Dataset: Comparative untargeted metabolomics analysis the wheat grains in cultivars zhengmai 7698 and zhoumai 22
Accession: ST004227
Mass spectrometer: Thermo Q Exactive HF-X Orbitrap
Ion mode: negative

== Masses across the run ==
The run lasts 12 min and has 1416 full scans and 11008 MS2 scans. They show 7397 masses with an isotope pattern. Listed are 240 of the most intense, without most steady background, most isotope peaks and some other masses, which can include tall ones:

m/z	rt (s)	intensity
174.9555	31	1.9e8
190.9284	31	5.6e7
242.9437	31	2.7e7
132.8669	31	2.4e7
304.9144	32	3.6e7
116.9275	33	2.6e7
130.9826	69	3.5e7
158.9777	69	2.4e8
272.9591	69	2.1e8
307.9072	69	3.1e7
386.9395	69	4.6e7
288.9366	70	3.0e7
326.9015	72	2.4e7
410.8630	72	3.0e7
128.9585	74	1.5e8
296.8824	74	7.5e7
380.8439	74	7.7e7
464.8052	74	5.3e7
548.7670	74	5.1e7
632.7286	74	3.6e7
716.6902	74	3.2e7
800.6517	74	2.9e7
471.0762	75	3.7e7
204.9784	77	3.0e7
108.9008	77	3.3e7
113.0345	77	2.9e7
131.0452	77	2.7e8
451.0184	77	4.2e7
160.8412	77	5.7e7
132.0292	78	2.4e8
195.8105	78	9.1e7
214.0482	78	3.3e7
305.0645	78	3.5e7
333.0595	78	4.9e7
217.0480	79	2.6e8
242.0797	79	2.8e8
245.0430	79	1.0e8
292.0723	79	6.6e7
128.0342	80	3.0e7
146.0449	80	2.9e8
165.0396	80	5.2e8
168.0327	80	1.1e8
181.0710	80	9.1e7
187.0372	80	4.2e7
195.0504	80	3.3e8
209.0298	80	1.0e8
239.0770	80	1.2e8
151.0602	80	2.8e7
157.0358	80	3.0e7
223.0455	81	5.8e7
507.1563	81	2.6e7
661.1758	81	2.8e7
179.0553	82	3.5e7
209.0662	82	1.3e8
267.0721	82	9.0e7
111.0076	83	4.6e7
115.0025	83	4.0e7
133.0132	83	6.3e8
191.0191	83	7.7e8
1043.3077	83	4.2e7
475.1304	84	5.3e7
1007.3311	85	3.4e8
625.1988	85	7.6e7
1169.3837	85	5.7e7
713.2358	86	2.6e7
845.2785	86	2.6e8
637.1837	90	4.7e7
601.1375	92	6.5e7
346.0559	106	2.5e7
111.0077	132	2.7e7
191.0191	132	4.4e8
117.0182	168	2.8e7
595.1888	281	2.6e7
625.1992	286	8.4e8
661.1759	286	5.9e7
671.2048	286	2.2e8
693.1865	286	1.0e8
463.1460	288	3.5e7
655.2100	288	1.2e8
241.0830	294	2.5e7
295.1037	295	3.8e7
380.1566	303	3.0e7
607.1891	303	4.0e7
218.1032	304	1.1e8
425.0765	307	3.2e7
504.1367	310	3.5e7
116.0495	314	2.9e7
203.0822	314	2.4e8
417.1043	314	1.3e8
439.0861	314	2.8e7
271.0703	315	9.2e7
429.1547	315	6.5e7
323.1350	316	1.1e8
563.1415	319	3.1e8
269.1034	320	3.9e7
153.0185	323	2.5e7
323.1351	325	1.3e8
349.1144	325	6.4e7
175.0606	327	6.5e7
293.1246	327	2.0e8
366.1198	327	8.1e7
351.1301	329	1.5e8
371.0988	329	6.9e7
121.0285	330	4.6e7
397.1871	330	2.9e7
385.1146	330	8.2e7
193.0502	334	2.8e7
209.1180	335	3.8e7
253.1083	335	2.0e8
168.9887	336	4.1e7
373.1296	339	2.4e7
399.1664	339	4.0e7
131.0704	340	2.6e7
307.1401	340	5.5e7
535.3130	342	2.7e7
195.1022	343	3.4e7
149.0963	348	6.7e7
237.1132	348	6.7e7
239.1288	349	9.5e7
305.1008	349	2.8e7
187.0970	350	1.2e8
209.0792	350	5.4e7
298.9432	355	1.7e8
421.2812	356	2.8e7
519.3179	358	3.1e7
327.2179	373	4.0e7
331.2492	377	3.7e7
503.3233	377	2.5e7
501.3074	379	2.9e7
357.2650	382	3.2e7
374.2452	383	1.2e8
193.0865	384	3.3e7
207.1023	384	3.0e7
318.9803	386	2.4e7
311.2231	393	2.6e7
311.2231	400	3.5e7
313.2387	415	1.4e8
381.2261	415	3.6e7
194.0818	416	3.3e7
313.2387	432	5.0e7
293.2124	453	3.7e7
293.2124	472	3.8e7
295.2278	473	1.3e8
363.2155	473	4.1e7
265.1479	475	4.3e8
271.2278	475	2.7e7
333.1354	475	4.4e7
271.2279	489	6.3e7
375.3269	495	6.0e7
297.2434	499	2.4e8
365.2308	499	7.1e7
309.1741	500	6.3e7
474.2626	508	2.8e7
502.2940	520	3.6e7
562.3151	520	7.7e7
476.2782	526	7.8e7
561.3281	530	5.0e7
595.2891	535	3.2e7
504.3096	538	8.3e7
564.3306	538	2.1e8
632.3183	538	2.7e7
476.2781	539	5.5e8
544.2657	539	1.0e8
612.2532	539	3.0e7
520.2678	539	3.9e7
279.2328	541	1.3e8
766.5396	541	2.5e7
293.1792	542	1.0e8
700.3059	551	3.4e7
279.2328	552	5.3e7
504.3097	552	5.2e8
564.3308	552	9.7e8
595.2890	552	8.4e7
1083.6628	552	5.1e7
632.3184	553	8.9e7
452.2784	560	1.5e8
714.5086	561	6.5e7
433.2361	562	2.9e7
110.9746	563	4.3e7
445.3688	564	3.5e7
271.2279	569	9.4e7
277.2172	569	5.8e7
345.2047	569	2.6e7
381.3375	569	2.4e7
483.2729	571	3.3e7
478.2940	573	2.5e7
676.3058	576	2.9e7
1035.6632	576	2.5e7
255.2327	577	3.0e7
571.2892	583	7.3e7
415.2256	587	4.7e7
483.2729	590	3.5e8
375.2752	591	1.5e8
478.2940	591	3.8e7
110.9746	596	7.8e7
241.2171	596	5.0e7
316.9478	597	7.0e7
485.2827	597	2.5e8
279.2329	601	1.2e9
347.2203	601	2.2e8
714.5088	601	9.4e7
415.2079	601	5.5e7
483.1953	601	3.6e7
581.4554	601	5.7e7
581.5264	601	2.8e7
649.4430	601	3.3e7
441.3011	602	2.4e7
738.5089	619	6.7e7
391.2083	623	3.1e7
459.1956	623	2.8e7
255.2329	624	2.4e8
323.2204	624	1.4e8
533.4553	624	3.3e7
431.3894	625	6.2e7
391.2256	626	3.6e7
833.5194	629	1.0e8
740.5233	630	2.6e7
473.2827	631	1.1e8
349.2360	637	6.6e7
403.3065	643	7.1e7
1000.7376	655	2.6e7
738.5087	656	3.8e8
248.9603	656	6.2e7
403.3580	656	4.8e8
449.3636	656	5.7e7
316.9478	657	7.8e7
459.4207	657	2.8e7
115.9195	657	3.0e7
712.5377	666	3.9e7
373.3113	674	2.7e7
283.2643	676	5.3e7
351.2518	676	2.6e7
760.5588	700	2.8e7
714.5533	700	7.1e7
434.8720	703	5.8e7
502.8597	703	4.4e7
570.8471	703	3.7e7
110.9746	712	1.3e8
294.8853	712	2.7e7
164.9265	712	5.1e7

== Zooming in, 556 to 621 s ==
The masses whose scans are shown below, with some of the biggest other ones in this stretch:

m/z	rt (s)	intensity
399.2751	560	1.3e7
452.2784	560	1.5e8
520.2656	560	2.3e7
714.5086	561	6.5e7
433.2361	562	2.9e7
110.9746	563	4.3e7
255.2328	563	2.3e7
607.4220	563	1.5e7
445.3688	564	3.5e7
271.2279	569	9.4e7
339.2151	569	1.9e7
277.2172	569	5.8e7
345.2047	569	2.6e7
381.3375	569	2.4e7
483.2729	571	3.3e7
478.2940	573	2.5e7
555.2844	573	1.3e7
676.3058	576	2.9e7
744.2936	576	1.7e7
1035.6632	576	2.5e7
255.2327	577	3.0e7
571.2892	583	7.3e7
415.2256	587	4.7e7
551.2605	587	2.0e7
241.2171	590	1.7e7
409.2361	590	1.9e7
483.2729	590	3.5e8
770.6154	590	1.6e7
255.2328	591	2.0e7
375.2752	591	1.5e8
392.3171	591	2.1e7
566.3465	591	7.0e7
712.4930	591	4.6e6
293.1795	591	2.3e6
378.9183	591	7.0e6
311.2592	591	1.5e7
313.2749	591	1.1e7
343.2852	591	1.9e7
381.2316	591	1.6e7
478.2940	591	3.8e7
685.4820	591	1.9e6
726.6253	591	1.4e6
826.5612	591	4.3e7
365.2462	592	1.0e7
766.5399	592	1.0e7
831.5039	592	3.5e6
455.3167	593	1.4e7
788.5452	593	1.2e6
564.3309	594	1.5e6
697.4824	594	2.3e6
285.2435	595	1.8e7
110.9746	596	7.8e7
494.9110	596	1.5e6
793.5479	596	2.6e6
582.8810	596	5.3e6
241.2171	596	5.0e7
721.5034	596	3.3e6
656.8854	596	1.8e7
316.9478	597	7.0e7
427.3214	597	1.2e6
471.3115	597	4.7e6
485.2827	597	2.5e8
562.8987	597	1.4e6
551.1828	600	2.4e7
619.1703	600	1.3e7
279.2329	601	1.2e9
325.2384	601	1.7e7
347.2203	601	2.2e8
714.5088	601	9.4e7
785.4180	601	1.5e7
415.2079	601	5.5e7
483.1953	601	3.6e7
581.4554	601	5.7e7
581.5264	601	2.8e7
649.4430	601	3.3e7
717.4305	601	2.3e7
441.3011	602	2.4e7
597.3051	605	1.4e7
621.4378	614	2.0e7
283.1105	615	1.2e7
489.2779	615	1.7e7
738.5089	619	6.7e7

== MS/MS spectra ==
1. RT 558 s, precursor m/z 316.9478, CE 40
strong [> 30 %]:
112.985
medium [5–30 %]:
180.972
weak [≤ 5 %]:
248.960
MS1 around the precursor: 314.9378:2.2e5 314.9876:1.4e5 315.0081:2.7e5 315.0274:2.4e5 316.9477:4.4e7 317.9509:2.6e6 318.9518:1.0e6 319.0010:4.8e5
Likely salt cluster ion: C5HO6F6Na2-.

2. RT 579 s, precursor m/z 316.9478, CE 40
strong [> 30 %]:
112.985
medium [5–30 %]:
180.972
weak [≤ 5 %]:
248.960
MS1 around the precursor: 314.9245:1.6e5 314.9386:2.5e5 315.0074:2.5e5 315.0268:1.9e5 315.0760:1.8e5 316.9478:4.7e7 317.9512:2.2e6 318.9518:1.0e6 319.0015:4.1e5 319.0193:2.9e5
Composition C13H2O8P-; not identified further. May be an in-source fragment. Much of the strong signal is not assigned to this ion.

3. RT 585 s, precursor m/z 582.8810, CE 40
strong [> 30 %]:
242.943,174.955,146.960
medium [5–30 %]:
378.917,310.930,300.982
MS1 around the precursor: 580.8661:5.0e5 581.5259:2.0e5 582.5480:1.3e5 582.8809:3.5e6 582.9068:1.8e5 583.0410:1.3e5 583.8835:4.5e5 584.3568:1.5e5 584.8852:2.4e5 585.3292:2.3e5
Reads as inorganic or metal-containing ion.

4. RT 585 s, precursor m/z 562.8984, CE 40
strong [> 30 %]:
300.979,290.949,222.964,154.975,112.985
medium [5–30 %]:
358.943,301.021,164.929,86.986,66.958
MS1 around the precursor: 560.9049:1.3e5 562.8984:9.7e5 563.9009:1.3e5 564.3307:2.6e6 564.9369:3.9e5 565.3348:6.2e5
Reads as inorganic or metal-containing ion.

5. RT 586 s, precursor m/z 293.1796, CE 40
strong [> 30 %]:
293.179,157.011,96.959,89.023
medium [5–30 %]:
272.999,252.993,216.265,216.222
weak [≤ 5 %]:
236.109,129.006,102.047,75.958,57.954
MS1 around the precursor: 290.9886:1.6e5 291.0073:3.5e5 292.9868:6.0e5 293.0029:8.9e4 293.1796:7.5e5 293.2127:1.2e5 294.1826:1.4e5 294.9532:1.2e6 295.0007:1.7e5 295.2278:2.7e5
Tentative formulas, best first: C14H29O4S-, score 0.65. The first would be C14H30O4S as [M-H]-. Under C14H29O4S-: fragment formulas: 96.959 HO4S-, 89.023 C3H5O3-. The spectrum may be mixed.

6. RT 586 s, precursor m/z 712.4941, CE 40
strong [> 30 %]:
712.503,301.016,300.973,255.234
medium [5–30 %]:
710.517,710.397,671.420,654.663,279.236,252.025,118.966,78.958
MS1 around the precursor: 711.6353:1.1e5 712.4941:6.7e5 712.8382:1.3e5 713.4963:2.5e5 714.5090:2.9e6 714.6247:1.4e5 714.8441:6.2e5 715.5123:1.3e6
Composition C39H71NO8P-; not identified further. A better scan would help confirm this. Much of the strong signal is not assigned to this ion.

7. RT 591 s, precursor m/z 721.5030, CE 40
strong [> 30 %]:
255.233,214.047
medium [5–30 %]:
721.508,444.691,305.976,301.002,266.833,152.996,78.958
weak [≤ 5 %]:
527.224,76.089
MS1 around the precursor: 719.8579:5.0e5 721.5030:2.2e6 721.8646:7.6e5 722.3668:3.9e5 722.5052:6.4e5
Ion formula probably C38H74O10P-. A better scan would help confirm this.

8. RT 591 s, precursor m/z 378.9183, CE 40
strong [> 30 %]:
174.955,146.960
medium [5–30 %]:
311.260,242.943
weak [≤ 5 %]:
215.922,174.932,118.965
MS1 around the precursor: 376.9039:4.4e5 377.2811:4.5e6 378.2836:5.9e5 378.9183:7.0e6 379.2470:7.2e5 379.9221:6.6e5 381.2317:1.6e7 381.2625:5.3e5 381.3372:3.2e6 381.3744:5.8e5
Reads as inorganic or metal-containing ion.

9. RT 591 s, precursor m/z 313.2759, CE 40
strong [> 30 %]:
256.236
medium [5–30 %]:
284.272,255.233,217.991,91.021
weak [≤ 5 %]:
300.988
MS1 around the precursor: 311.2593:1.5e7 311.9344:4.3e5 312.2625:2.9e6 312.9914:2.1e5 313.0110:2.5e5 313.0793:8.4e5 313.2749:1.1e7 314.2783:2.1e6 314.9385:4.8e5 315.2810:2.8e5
Composition C19H37O3-; not identified further. A better scan would help confirm this. Much of the strong signal is not assigned to this ion.

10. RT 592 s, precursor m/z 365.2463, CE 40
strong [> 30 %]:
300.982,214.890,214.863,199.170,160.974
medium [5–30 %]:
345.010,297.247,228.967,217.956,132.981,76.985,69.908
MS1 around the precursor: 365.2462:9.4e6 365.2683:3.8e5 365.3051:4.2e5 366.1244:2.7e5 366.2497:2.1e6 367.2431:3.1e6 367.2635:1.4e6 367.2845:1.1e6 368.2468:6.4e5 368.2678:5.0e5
Ion formula probably C19H38ClO4-. Another ion of the same compound would help confirm this.

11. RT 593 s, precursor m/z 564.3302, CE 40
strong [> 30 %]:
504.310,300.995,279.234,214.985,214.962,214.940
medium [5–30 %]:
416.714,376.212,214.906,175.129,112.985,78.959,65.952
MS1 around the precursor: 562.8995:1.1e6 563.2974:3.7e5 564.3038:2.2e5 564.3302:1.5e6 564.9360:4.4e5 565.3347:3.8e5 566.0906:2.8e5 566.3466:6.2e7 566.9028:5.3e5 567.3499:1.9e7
Ion formula probably C27H51NO9P-.

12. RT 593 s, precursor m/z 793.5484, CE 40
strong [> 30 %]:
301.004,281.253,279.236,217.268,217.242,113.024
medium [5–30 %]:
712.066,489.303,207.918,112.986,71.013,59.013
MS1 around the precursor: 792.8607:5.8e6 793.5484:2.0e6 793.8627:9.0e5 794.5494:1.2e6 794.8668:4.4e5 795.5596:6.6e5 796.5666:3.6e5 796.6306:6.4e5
Not annotated. The spectrum may be mixed.

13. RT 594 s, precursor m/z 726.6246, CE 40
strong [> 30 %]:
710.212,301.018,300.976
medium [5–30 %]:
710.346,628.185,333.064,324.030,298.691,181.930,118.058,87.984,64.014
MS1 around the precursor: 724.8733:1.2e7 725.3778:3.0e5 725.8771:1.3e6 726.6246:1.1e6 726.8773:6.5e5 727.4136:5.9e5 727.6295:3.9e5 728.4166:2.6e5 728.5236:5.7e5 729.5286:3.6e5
Ion formula probably C43H84NO7-. Another ion of the same compound would help confirm this. Much of the strong signal is not assigned to this ion. The spectrum may be mixed.

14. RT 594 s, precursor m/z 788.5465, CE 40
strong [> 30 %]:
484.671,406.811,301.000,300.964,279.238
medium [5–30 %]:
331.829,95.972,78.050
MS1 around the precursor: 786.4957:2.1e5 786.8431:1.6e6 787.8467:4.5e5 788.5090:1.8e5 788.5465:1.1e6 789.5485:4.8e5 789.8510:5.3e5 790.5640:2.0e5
Ion formula probably C42H79NO10P-. Much of the strong signal is not assigned to this ion.

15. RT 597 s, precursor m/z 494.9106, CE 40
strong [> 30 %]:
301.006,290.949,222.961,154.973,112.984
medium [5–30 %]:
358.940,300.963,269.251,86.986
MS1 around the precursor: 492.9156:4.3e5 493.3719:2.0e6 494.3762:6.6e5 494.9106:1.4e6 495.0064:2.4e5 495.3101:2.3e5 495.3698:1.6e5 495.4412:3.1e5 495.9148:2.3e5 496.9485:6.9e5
Reads as inorganic or metal-containing ion. The spectrum may be mixed.

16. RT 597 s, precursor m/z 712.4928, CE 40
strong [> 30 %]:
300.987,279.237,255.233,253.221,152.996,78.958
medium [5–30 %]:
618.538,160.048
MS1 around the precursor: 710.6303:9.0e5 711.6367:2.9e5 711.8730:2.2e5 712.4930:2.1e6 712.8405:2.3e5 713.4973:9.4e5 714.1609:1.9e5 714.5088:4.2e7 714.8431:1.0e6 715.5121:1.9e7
Ion formula probably C39H71NO8P-.

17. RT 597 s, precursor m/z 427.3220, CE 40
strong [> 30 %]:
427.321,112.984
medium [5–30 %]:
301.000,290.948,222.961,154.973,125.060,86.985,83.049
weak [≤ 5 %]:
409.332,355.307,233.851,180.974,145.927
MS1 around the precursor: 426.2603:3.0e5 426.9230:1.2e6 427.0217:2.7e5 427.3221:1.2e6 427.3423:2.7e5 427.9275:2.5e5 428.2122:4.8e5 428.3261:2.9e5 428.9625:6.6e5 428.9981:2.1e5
Ion formula probably C28H43O3-. Another ion of the same compound would help confirm this. The spectrum may be mixed.

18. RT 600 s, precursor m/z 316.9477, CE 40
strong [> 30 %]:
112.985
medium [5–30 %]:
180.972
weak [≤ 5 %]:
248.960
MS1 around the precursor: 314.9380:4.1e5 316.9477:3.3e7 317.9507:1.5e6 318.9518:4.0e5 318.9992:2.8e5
Likely salt cluster ion: C5HO6F6Na2-.

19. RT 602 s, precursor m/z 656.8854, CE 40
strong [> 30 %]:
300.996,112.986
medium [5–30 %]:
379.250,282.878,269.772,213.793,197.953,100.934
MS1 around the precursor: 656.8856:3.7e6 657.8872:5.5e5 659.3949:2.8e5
Reads as inorganic or metal-containing ion.

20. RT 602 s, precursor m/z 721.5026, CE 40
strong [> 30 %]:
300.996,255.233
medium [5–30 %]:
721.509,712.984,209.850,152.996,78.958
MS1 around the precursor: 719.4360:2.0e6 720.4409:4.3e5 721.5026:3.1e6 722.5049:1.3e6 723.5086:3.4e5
Composition C38H74O10P-; not identified further. A better scan would help confirm this.

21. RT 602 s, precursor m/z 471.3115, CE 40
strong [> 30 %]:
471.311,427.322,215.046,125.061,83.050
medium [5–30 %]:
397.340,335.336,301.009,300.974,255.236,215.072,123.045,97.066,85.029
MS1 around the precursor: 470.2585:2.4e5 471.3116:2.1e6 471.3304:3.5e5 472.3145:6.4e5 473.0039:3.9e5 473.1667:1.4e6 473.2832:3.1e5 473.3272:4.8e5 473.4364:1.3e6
No annotation.

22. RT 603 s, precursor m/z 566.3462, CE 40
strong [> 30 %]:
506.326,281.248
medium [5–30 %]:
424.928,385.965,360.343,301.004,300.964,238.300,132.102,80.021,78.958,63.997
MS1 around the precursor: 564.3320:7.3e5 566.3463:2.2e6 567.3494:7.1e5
Ion formula probably C27H53NO9P-. A better scan would help confirm this.

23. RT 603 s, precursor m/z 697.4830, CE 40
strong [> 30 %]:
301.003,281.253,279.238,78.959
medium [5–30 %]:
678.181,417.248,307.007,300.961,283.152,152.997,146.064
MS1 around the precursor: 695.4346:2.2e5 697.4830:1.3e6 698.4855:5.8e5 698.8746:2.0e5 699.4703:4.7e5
Ion formula probably C39H70O8P-. A better scan would help confirm this. Much of the strong signal is not assigned to this ion.

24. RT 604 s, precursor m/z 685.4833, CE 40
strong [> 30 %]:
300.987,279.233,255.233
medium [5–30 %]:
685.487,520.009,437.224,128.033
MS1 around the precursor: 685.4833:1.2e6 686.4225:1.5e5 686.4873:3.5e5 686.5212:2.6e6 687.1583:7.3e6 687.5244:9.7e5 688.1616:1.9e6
Ion formula probably C38H70O8P-. A better scan would help confirm this.

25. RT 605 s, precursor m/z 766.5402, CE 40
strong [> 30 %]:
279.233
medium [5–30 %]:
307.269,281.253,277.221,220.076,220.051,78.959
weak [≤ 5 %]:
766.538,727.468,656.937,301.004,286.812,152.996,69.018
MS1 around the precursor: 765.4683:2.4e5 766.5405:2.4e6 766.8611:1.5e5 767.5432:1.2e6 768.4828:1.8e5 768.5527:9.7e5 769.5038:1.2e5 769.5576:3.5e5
Composition C43H77NO8P-; not identified further.

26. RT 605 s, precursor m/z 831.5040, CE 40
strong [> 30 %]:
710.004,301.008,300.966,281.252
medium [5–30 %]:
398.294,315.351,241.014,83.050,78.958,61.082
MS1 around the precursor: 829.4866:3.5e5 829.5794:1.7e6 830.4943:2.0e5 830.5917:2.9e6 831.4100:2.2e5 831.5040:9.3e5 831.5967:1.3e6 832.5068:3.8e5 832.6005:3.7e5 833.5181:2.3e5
Ion formula probably C43H76O13P-. The spectrum may be mixed.

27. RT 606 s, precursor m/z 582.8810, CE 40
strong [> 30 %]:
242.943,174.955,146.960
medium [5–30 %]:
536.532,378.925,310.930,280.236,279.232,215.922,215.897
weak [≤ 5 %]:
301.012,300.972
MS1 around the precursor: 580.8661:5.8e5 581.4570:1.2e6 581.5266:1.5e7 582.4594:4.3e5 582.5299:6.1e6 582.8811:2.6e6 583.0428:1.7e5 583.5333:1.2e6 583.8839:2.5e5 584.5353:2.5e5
Reads as inorganic or metal-containing ion. The spectrum may be mixed.

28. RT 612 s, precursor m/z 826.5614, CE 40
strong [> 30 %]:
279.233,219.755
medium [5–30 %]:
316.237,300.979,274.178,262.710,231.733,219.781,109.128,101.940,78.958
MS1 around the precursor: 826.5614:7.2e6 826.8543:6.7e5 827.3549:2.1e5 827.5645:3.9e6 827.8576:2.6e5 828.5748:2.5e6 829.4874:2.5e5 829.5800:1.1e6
Ion formula probably C43H82NNaO10P-. Another ion of the same compound would help confirm this.

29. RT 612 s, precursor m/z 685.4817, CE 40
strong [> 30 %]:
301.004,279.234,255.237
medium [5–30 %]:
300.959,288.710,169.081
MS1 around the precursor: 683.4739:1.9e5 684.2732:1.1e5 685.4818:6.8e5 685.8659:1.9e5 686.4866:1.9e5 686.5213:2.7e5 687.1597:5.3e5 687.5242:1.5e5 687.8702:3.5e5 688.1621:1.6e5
Ion formula probably C38H70O8P-.

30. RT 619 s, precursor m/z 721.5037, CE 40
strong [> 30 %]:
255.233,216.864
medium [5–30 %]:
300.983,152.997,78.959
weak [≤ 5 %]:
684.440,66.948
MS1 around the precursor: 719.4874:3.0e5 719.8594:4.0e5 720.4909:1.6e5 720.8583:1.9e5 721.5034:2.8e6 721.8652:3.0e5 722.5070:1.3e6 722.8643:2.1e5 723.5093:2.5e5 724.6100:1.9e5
Ion formula probably C38H74O10P-. A better scan would help confirm this.

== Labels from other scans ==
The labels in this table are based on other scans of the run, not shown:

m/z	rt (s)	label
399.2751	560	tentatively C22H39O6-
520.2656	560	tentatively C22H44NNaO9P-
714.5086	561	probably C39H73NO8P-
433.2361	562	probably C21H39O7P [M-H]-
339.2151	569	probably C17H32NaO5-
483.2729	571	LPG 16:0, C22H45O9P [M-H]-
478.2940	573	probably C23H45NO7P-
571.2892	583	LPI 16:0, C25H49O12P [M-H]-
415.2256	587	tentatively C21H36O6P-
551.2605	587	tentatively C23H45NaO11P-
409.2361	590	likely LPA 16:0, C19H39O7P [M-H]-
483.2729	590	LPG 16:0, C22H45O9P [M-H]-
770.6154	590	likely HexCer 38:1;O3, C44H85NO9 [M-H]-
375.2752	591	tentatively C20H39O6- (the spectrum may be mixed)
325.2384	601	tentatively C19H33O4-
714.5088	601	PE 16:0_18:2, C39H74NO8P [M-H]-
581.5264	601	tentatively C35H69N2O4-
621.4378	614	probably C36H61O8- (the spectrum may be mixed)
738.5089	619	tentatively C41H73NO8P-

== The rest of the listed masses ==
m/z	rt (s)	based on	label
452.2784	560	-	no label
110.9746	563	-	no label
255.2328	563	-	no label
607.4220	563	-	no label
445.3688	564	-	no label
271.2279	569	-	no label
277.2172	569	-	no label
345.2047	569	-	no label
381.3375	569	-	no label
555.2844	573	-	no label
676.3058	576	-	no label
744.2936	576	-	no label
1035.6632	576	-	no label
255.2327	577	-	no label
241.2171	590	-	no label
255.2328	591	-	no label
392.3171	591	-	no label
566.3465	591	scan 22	tentatively C27H53NO9P-
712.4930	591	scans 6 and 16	probably C39H71NO8P- (the spectrum may be mixed)
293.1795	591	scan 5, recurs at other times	no label (perhaps background, or a peak's tail)
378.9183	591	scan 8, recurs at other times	probably an inorganic or metal-containing ion (perhaps background, or a peak's tail)
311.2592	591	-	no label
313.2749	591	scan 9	probably C19H37O3- (the spectrum may be mixed)
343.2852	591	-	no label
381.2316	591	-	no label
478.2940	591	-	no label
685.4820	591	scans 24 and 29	tentatively C38H70O8P-
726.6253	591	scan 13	tentatively C43H84NO7- (the spectrum may be mixed)
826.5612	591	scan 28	tentatively C43H82NNaO10P-
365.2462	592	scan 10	tentatively C19H38ClO4-
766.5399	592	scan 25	probably C43H77NO8P-
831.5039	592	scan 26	tentatively C43H76O13P- (the spectrum may be mixed)
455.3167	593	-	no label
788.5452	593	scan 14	tentatively C42H79NO10P- (the spectrum may be mixed)
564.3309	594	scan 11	tentatively C27H51NO9P-
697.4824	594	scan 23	tentatively C39H70O8P- (the spectrum may be mixed)
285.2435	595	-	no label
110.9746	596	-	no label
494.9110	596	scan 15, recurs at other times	probably an inorganic or metal-containing ion (perhaps background, or a peak's tail)
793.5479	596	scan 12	no label
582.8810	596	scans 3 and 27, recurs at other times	probably an inorganic or metal-containing ion (perhaps background, or a peak's tail)
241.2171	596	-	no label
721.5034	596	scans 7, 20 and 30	tentatively C38H74O10P-
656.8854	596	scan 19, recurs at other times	probably an inorganic or metal-containing ion (perhaps background, or a peak's tail)
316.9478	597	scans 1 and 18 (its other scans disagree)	probably a salt cluster ion
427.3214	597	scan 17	tentatively C28H43O3- (the spectrum may be mixed)
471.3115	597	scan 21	no label
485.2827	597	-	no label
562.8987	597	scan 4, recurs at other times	probably an inorganic or metal-containing ion (perhaps background, or a peak's tail)
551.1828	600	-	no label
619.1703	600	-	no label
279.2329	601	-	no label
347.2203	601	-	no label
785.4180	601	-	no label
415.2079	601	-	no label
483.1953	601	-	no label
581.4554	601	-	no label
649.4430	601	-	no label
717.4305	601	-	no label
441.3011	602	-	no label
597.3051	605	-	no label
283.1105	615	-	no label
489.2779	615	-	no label